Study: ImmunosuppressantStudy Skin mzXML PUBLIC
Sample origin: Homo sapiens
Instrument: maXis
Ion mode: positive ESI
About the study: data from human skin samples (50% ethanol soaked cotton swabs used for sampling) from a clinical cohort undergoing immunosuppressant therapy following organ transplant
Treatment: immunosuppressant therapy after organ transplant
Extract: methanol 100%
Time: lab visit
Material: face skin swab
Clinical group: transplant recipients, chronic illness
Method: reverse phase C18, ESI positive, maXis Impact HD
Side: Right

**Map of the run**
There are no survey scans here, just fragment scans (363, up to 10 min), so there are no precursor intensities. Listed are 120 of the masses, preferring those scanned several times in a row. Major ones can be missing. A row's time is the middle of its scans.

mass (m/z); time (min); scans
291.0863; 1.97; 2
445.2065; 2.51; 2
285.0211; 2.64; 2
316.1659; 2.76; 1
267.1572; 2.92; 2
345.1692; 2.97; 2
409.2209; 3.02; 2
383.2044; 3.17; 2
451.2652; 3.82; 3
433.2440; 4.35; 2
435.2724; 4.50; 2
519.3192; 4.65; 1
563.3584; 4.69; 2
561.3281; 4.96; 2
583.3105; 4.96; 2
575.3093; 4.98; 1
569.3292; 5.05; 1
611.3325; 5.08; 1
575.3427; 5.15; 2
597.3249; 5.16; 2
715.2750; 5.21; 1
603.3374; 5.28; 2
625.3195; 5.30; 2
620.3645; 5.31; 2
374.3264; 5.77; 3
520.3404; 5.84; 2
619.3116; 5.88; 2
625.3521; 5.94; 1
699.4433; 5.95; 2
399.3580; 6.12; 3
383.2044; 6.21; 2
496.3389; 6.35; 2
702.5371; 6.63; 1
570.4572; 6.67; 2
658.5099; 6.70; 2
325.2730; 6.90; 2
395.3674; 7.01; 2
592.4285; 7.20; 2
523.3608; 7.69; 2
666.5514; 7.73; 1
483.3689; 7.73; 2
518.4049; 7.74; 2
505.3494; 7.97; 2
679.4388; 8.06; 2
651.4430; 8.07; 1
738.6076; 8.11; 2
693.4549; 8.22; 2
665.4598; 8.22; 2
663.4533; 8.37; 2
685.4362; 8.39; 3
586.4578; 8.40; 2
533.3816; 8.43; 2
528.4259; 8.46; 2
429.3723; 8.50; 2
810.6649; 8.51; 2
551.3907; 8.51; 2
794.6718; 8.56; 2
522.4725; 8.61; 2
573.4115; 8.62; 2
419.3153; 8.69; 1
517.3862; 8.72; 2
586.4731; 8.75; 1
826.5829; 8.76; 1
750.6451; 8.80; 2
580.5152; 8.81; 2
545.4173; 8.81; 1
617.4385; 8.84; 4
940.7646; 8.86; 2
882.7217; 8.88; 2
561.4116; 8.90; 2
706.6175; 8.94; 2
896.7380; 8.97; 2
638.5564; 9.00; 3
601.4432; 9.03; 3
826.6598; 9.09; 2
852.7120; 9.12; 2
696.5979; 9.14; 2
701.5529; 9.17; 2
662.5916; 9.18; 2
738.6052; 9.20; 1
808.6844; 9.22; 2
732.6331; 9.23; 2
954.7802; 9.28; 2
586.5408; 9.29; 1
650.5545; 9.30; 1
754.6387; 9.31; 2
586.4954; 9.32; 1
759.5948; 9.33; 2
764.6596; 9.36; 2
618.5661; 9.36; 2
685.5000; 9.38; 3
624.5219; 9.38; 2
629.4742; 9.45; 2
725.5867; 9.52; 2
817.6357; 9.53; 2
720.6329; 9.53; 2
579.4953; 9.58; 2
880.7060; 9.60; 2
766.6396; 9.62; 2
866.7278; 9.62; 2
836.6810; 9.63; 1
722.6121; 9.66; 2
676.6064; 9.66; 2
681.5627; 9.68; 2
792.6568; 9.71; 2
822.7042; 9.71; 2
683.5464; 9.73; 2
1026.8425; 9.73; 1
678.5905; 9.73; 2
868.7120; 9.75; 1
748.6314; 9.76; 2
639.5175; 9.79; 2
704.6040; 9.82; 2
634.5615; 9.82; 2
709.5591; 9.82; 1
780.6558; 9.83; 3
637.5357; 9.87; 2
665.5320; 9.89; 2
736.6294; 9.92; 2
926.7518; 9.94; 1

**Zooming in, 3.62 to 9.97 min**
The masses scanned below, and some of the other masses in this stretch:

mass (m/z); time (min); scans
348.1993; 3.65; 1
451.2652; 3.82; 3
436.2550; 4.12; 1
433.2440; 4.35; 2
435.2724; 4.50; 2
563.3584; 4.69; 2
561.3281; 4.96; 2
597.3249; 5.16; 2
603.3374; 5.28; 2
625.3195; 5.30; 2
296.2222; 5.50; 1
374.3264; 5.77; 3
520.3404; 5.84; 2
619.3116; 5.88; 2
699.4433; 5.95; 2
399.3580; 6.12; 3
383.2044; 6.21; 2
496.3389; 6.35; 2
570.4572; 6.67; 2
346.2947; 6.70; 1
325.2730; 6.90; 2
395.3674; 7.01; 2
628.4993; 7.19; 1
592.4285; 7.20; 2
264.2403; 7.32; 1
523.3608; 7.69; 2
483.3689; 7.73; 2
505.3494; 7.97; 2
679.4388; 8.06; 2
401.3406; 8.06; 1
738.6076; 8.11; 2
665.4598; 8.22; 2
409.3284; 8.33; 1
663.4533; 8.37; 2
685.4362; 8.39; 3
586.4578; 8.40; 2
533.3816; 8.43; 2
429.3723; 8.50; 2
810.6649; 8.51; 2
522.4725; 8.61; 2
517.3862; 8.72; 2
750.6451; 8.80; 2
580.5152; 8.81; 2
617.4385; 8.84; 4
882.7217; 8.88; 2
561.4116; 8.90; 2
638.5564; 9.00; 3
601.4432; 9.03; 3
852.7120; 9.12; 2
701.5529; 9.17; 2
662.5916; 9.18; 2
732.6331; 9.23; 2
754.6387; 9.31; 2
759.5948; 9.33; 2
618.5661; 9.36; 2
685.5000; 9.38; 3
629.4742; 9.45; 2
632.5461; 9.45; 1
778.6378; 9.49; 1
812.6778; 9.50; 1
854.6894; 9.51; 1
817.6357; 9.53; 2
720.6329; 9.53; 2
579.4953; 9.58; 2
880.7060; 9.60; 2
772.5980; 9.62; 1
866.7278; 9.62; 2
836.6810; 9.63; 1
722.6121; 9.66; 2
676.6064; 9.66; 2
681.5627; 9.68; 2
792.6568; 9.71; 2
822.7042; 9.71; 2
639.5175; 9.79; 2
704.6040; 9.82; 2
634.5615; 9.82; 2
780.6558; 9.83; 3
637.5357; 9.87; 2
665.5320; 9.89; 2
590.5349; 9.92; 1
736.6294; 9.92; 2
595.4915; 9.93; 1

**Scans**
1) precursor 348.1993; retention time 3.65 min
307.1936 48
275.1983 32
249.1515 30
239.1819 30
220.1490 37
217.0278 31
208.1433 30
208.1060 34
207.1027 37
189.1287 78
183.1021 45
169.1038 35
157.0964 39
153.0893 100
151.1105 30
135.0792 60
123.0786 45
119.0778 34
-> No confident formula. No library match.

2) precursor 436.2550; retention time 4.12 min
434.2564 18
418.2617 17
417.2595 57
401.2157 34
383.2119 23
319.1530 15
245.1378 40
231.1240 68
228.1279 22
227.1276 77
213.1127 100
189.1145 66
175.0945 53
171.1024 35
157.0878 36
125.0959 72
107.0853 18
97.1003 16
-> Ion formula C20H38NO9+; adduct and structure open. Confidence 1.00. Likely class: Glycerolipids.
Peaks: 97.1003 C7H13+ | 107.0853 C8H11+ | 125.0959 C8H13O+ | 157.0878 C11H11N+• | 171.1024 C9H15O3+ | 189.1145 C12H15NO+• | 213.1127 C11H17O4+ | 227.1276 C12H19O4+ | 231.1240 C11H19O5+ | 245.1378 C12H21O5+ | 319.1530 C18H23O5+ | 401.2157 C20H33O8+

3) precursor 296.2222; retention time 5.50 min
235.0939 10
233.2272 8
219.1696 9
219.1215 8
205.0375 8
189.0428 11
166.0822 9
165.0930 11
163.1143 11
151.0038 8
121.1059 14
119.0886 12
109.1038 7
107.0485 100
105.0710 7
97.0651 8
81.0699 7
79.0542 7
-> Ion formula C17H30NO3+; adduct and structure open. Confidence 0.90.
Peaks: 79.0542 C6H7+ | 81.0699 C6H9+ | 97.0651 C6H9O+ | 107.0485 C7H7O+

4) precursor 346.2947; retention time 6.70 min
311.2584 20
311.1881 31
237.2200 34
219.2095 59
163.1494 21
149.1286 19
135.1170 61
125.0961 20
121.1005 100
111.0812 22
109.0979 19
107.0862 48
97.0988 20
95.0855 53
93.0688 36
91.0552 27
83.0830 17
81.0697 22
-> Ion C19H40NO4+, likely [M+NH4]+ of C19H36O4; structure open. Confidence 0.96. Likely class: Glycerolipids.
Peaks: 81.0697 C6H9+ | 91.0552 C7H7+ | 95.0855 C7H11+ | 107.0862 C8H11+ | 111.0812 C7H11O+ | 121.1005 C9H13+ | 125.0961 C8H13O+ | 135.1170 C10H15+ | 219.2095 C16H27+ | 237.2200 C16H29O+ | 311.2584 C19H35O3+

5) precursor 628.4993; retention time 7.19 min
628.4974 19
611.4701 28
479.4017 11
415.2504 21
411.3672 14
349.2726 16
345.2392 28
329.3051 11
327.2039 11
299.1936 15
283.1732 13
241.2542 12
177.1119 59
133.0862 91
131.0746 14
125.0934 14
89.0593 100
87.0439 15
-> Ion C32H70NO10+, likely [M+NH4]+ of C32H66O10; structure open. Confidence 0.99. Likely class: Organooxygen compounds.
Ranked candidates for C32H66O10 [M+NH4]+: 0.45 CCCCCCCCCCCCCCOCCOCCOCCOCCOCCOCCOCCOCCOCCO | 0.55 none of these
Peaks: 87.0439 C4H7O2+ | 89.0593 C4H9O2+ | 133.0862 C6H13O3+ | 177.1119 C8H17O4+ | 241.2542 C16H33O+ | 327.2039 C17H29NO5+• | 329.3051 C20H41O3+ | 611.4701 C32H67O10+ | 628.4974 precursor

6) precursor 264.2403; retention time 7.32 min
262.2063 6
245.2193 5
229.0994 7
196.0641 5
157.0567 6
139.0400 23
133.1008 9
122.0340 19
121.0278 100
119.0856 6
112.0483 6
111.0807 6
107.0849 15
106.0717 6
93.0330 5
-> No confident formula. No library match.

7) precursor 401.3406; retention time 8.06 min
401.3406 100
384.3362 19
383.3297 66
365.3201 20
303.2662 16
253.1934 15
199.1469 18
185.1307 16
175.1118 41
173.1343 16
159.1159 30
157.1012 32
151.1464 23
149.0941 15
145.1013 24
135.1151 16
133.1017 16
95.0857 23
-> Ion C27H45O2+, likely [M+H]+ of C27H44O2; structure open. Confidence 0.92. Likely class: Steroids and steroid derivatives.
Peaks: 95.0857 C7H11+ | 133.1017 C10H13+ | 145.1013 C11H13+ | 157.1012 C12H13+ | 159.1159 C12H15+ | 175.1118 C12H15O+ | 365.3201 C27H41+ | 383.3297 C27H43O+ | 401.3406 precursor

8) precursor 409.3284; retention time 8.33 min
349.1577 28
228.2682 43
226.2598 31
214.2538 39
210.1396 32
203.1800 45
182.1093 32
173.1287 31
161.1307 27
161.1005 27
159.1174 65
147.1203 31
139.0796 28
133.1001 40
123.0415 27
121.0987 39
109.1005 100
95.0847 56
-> Small ions: 159.1174 C12H15+, 109.1005 C8H13+. No confident formula. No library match.

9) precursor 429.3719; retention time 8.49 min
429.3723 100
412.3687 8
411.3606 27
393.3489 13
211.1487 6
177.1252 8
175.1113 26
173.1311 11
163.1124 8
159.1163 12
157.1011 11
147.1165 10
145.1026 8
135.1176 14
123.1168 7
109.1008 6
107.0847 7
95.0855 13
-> Ion C29H49O2+, likely [M+H]+ of C29H48O2; structure open. Confidence 0.75. Likely class: Steroids and steroid derivatives.
Ranked candidates for C29H48O2 [M+H]+: 0.16 CCC(CCC(C)C1CCC2C3C(=O)C=C4CC(O)CCC4(C)C3CCC12C)C(C)C | 0.06 CCC(CCC(C)C1CCC2C3C(C=O)=C4CC(O)CCC4(C)C3CCC12C)C(C)C | 0.03 1alpha-Hydroxyvitamin D5, C=C1C(=CC=C2CCCC3(C)C2CCC3C(C)CCC(CC)C(C)C)CC(O)CC1O | 0.75 none of these
Peaks: 95.0855 C7H11+ | 107.0847 C8H11+ | 109.1008 C8H13+ | 123.1168 C9H15+ | 135.1176 C10H15+ | 147.1165 C11H15+ | 157.1011 C12H13+ | 159.1163 C12H15+ | 163.1124 C11H15O+ | 175.1113 C12H15O+ | 211.1487 C16H19+ | 411.3606 C29H47O+ | 412.3687 C29H48O+• | 429.3723 precursor

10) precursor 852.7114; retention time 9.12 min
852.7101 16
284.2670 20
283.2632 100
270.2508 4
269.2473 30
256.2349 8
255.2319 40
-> Ion C47H98NO11+, likely [M+NH4]+ of C47H94O11; structure open. Confidence 0.91. Likely class: Fatty Acyls.
Ranked candidates for C47H94O11 [M+NH4]+: 0.47 CCCCCCCCCCCCCCCC(=O)OCCOCCOCCOCCOCCOCCOCCOCCOCCOCCCCCCCCCCCCC | 0.53 none of these
Peaks: 255.2319 C16H31O2+ | 269.2473 C17H33O2+ | 283.2632 C18H35O2+ | 852.7101 precursor

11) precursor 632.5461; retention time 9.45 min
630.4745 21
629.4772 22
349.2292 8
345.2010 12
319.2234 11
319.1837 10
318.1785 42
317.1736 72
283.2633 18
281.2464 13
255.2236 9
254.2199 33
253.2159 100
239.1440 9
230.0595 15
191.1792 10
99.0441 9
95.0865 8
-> Small ions: 95.0865 C7H11+. No confident formula. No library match.

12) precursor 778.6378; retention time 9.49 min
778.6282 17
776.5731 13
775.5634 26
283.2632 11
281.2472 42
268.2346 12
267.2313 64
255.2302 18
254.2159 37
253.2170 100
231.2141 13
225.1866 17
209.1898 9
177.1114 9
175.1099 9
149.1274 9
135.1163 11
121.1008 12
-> Small ions: 135.1163 C10H15+, 121.1008 C9H13+. No confident formula. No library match.

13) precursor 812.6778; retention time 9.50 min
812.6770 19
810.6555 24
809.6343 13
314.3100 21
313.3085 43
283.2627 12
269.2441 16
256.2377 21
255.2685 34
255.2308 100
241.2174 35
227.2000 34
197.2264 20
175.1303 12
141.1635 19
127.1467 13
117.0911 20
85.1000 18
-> Best ion formula, uncertain: C51H90NO6+.
Peaks: 117.0911 C6H13O2+ | 141.1635 C10H21+ | 197.2264 C14H29+ | 227.2000 C14H27O2+ | 241.2174 C15H29O2+ | 255.2308 C16H31O2+ | 255.2685 C17H35O+ | 283.2627 C18H35O2+ | 313.3085 C20H41O2+ | 812.6770 precursor

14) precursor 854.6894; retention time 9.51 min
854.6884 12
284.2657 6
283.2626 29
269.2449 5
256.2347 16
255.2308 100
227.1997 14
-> Ion C46H96NO12+, likely [M+NH4]+ of C46H92O12; structure open. Confidence 0.88.
Ranked candidates for C46H92O12 [M+NH4]+: 0.15 CCCCCCCCCCCCCC(=O)OCCOCCOCCOCCOCCOCCOCCOCCOCCOCCOCCCCCCCCCCCC (in silico) | 0.06 CCCCCCCCCCCCCCOCCOCCOCCOCCOCCOCCOCCOCCOCCOCCOC(=O)CCCCCCCCCCC (in silico) | 0.79 none of these
Peaks: 227.1997 C14H27O2+ | 255.2308 C16H31O2+ | 283.2626 C18H35O2+ | 854.6884 precursor

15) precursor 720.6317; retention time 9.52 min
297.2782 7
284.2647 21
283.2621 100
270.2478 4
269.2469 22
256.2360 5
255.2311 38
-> Tentatively CCCCCCCCCCCCCCCC(=O)OCCOCCOCCOCCOCCOCCOCCCCCCCCCCCCC or a related isomer (C41H82O8, [M+NH4]+). Confidence 0.66.
Peaks: 255.2311 C16H31O2+ | 269.2469 C17H33O2+ | 283.2621 C18H35O2+ | 297.2782 C19H37O2+

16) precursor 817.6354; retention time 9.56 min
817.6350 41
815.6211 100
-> Best ion formula, uncertain: C44H90NaO11+. Another ion of the same compound would help confirm this.

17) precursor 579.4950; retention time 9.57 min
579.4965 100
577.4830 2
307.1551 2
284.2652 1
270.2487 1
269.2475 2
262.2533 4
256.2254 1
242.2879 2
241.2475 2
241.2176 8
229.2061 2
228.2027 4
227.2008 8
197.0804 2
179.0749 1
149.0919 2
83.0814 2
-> Best ion formula, uncertain: C34H68NaO5+. Another ion of the same compound would help confirm this.

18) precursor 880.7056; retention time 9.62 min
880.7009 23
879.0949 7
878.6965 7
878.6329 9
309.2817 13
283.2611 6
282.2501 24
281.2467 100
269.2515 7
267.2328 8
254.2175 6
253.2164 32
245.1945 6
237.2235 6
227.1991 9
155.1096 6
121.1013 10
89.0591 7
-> Small ions: 121.1013 C9H13+, 89.0591 C4H9O2+. No confident formula. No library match.

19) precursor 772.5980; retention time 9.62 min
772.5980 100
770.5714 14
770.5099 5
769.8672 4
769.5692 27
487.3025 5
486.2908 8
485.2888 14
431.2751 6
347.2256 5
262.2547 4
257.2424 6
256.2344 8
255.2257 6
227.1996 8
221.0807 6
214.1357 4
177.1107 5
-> No confident formula. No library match.

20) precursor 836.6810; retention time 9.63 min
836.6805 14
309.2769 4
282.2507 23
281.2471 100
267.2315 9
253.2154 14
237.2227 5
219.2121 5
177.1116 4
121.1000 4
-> Ion C46H94NO11+, likely [M+NH4]+ of C46H90O11; structure open. Confidence 0.85.
Ranked candidates for C46H90O11 [M+NH4]+: 0.18 CCCCCCC=CCCCCCCCC(=O)OCCOCCOCCOCCOCCOCCOCCOCCOCCOCCCCCCCCCCCC (in silico) | 0.82 none of these
Peaks: 219.2121 C16H27+ | 237.2227 C16H29O+ | 253.2154 C16H29O2+ | 267.2315 C17H31O2+ | 281.2471 C18H33O2+ | 836.6805 precursor

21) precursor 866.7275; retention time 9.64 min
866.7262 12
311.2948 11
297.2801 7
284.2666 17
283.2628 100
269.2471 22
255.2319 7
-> Best ion formula, uncertain: C48H100NO11+. Confidence 0.54.
Ranked candidates for C48H96O11 [M+NH4]+: 0.19 CCCCCCCCCCCCCCCC(=O)OCCOCCOCCOCCOCCOCCOCCOCCOCCOCCCCCCCCCCCCCC (in silico) | 0.81 none of these
Peaks: 255.2319 C16H31O2+ | 269.2471 C17H33O2+ | 283.2628 C18H35O2+ | 297.2801 C19H37O2+ | 311.2948 C20H39O2+ | 866.7262 precursor

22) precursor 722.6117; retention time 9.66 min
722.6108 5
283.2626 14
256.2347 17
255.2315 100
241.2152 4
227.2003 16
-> Formula candidates: C47H80NO4+, score 0.11. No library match.

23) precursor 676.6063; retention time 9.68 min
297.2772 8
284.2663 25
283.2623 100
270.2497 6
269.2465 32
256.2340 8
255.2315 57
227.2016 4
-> Formula candidates: C43H82NO2S+, score 0.65; C46H78NO2+, score 0.16. If C43H82NO2S+: assigned ions: 297.2772 C19H37O2+, 283.2623 C18H35O2+, 269.2465 C17H33O2+, 255.2315 C16H31O2+, 227.2016 C14H27O2+. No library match.

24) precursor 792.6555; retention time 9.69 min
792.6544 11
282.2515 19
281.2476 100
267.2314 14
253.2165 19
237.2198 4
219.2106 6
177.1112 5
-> Best ion formula, uncertain: C44H90NO10+. Confidence 0.54.
Ranked candidates for C44H86O10 [M+NH4]+: 0.19 CCCCCCC=CCCCCCCCC(=O)OCCOCCOCCOCCOCCOCCOCCOCCOCCCCCCCCCCCC (in silico) | 0.81 none of these
Peaks: 219.2106 C16H27+ | 237.2198 C16H29O+ | 253.2165 C16H29O2+ | 267.2314 C17H31O2+ | 281.2476 C18H33O2+ | 792.6544 precursor

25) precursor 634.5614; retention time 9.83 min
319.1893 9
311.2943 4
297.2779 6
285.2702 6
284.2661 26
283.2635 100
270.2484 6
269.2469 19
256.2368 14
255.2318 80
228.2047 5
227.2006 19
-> Best ion formula, uncertain: C36H76NO7+. Confidence 0.66.
Ranked candidates for C36H72O7 [M+NH4]+: 0.42 CCCCCCCCCCCCCCCC(=O)OCCOCCOCCOCCOCCOCCCCCCCCCC | 0.58 none of these
Peaks: 227.2006 C14H27O2+ | 255.2318 C16H31O2+ | 269.2469 C17H33O2+ | 283.2635 C18H35O2+ | 297.2779 C19H37O2+ | 311.2943 C20H39O2+

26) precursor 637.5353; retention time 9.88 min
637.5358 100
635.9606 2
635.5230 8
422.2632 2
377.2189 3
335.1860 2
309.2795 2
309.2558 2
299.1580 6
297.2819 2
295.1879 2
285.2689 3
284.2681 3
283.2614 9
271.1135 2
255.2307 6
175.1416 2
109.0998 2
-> Best ion formula, uncertain: C39H73O6+. This scan alone may not settle the call.

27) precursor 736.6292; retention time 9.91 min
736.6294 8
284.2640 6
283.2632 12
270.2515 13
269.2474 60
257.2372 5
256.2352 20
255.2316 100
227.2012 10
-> Best ion formula, uncertain: C41H86NO9+. Confidence 0.58.
Ranked candidates for C41H82O9 [M+NH4]+: 0.16 CCCCCCCCCCCCCOCCOCCOCCOCCOCCOCCOCCOC(=O)CCCCCCCCCCCCC (in silico) | 0.84 none of these
Peaks: 227.2012 C14H27O2+ | 255.2316 C16H31O2+ | 269.2474 C17H33O2+ | 283.2632 C18H35O2+ | 736.6294 precursor

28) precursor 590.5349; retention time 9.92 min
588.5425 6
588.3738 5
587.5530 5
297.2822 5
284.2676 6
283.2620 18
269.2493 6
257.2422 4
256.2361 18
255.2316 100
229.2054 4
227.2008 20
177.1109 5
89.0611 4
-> Best ion formula, uncertain: C34H72NO6+. This scan alone may not settle the call. Confidence 0.77.
Peaks: 227.2008 C14H27O2+ | 255.2316 C16H31O2+ | 269.2493 C17H33O2+ | 283.2620 C18H35O2+

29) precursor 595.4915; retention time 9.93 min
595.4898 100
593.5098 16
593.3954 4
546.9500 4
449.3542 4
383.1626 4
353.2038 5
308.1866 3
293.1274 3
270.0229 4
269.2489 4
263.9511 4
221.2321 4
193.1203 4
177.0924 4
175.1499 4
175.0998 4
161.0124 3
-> Best ion formula, uncertain: C34H68NaO6+. Another ion of the same compound would help confirm this.

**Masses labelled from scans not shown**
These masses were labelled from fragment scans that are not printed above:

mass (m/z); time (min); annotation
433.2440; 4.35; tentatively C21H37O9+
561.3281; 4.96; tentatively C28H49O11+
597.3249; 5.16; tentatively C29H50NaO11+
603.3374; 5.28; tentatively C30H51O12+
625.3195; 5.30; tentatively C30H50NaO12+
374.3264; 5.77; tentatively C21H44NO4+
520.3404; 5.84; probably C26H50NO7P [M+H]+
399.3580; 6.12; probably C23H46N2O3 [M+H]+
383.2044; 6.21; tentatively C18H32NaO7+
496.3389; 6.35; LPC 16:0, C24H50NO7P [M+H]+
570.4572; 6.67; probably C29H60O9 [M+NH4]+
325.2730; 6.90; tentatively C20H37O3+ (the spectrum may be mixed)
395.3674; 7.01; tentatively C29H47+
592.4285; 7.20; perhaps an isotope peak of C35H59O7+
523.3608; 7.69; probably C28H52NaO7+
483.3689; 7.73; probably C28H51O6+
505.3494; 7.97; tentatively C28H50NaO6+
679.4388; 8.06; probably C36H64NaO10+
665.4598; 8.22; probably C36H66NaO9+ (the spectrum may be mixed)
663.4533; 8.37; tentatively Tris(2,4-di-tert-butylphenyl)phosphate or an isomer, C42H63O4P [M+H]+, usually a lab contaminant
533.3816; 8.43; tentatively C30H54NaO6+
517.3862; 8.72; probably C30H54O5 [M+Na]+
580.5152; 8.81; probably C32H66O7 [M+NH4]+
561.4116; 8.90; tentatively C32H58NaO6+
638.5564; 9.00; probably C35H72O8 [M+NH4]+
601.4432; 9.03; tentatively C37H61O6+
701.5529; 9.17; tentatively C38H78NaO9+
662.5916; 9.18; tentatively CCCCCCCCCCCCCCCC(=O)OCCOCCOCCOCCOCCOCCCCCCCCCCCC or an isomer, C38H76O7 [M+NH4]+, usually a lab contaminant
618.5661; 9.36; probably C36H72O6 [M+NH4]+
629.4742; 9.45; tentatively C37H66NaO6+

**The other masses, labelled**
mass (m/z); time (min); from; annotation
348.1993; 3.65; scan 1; unknown
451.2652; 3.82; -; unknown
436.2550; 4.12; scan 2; C20H38NO9+
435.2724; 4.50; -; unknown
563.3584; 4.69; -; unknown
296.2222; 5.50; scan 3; C17H30NO3+
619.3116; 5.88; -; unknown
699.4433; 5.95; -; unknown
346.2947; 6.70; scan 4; probably C19H36O4 [M+NH4]+
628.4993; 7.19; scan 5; probably C32H66O10 [M+NH4]+
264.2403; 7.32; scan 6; unknown
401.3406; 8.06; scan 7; probably C27H44O2 [M+H]+
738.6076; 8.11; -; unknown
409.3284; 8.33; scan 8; unknown
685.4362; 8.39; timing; probably [M+Na]+ of the molecule that gives 663.4533 (tentatively Tris(2,4-di-tert-butylphenyl)phosphate or an isomer), usually a lab contaminant
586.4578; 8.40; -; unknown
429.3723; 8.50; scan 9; probably C29H48O2 [M+H]+
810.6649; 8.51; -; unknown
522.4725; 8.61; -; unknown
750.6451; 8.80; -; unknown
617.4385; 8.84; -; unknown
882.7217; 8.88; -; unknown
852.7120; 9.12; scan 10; probably C47H94O11 [M+NH4]+, in a PEG-type series, so probably a contaminant
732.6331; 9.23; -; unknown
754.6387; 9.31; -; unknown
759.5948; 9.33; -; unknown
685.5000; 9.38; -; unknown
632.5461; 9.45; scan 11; unknown
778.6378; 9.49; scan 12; unknown
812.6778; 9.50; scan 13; tentatively C51H90NO6+
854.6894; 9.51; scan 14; probably C46H92O12 [M+NH4]+
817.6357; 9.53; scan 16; tentatively C44H90NaO11+
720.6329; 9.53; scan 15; tentatively CCCCCCCCCCCCCCCC(=O)OCCOCCOCCOCCOCCOCCOCCCCCCCCCCCCC or an isomer, C41H82O8 [M+NH4]+, usually a lab contaminant
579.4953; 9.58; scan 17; tentatively C34H68NaO5+
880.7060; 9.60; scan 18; unknown
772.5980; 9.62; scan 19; unknown
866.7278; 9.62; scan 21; tentatively C48H100NO11+
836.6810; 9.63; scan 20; probably C46H90O11 [M+NH4]+
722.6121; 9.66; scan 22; unknown
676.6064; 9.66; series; likely an ethoxylated polymer, one of a series with steps of C2H4O
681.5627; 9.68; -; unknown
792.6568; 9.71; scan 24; tentatively C44H90NO10+
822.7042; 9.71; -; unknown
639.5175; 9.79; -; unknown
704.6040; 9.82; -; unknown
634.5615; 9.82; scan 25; tentatively C36H76NO7+
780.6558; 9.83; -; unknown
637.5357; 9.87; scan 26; tentatively C39H73O6+
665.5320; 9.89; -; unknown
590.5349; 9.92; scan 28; tentatively C34H72NO6+
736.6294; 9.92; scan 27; tentatively C41H86NO9+
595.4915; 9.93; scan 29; tentatively C34H68NaO6+

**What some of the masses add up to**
- At 8.37 min, 2 masses probably come from one molecule, tentatively Tris(2,4-di-tert-butylphenyl)phosphate or an isomer (C42H63O4P), usually a lab contaminant: 663.4533 [M+H]+ and 685.4362 [M+Na]+.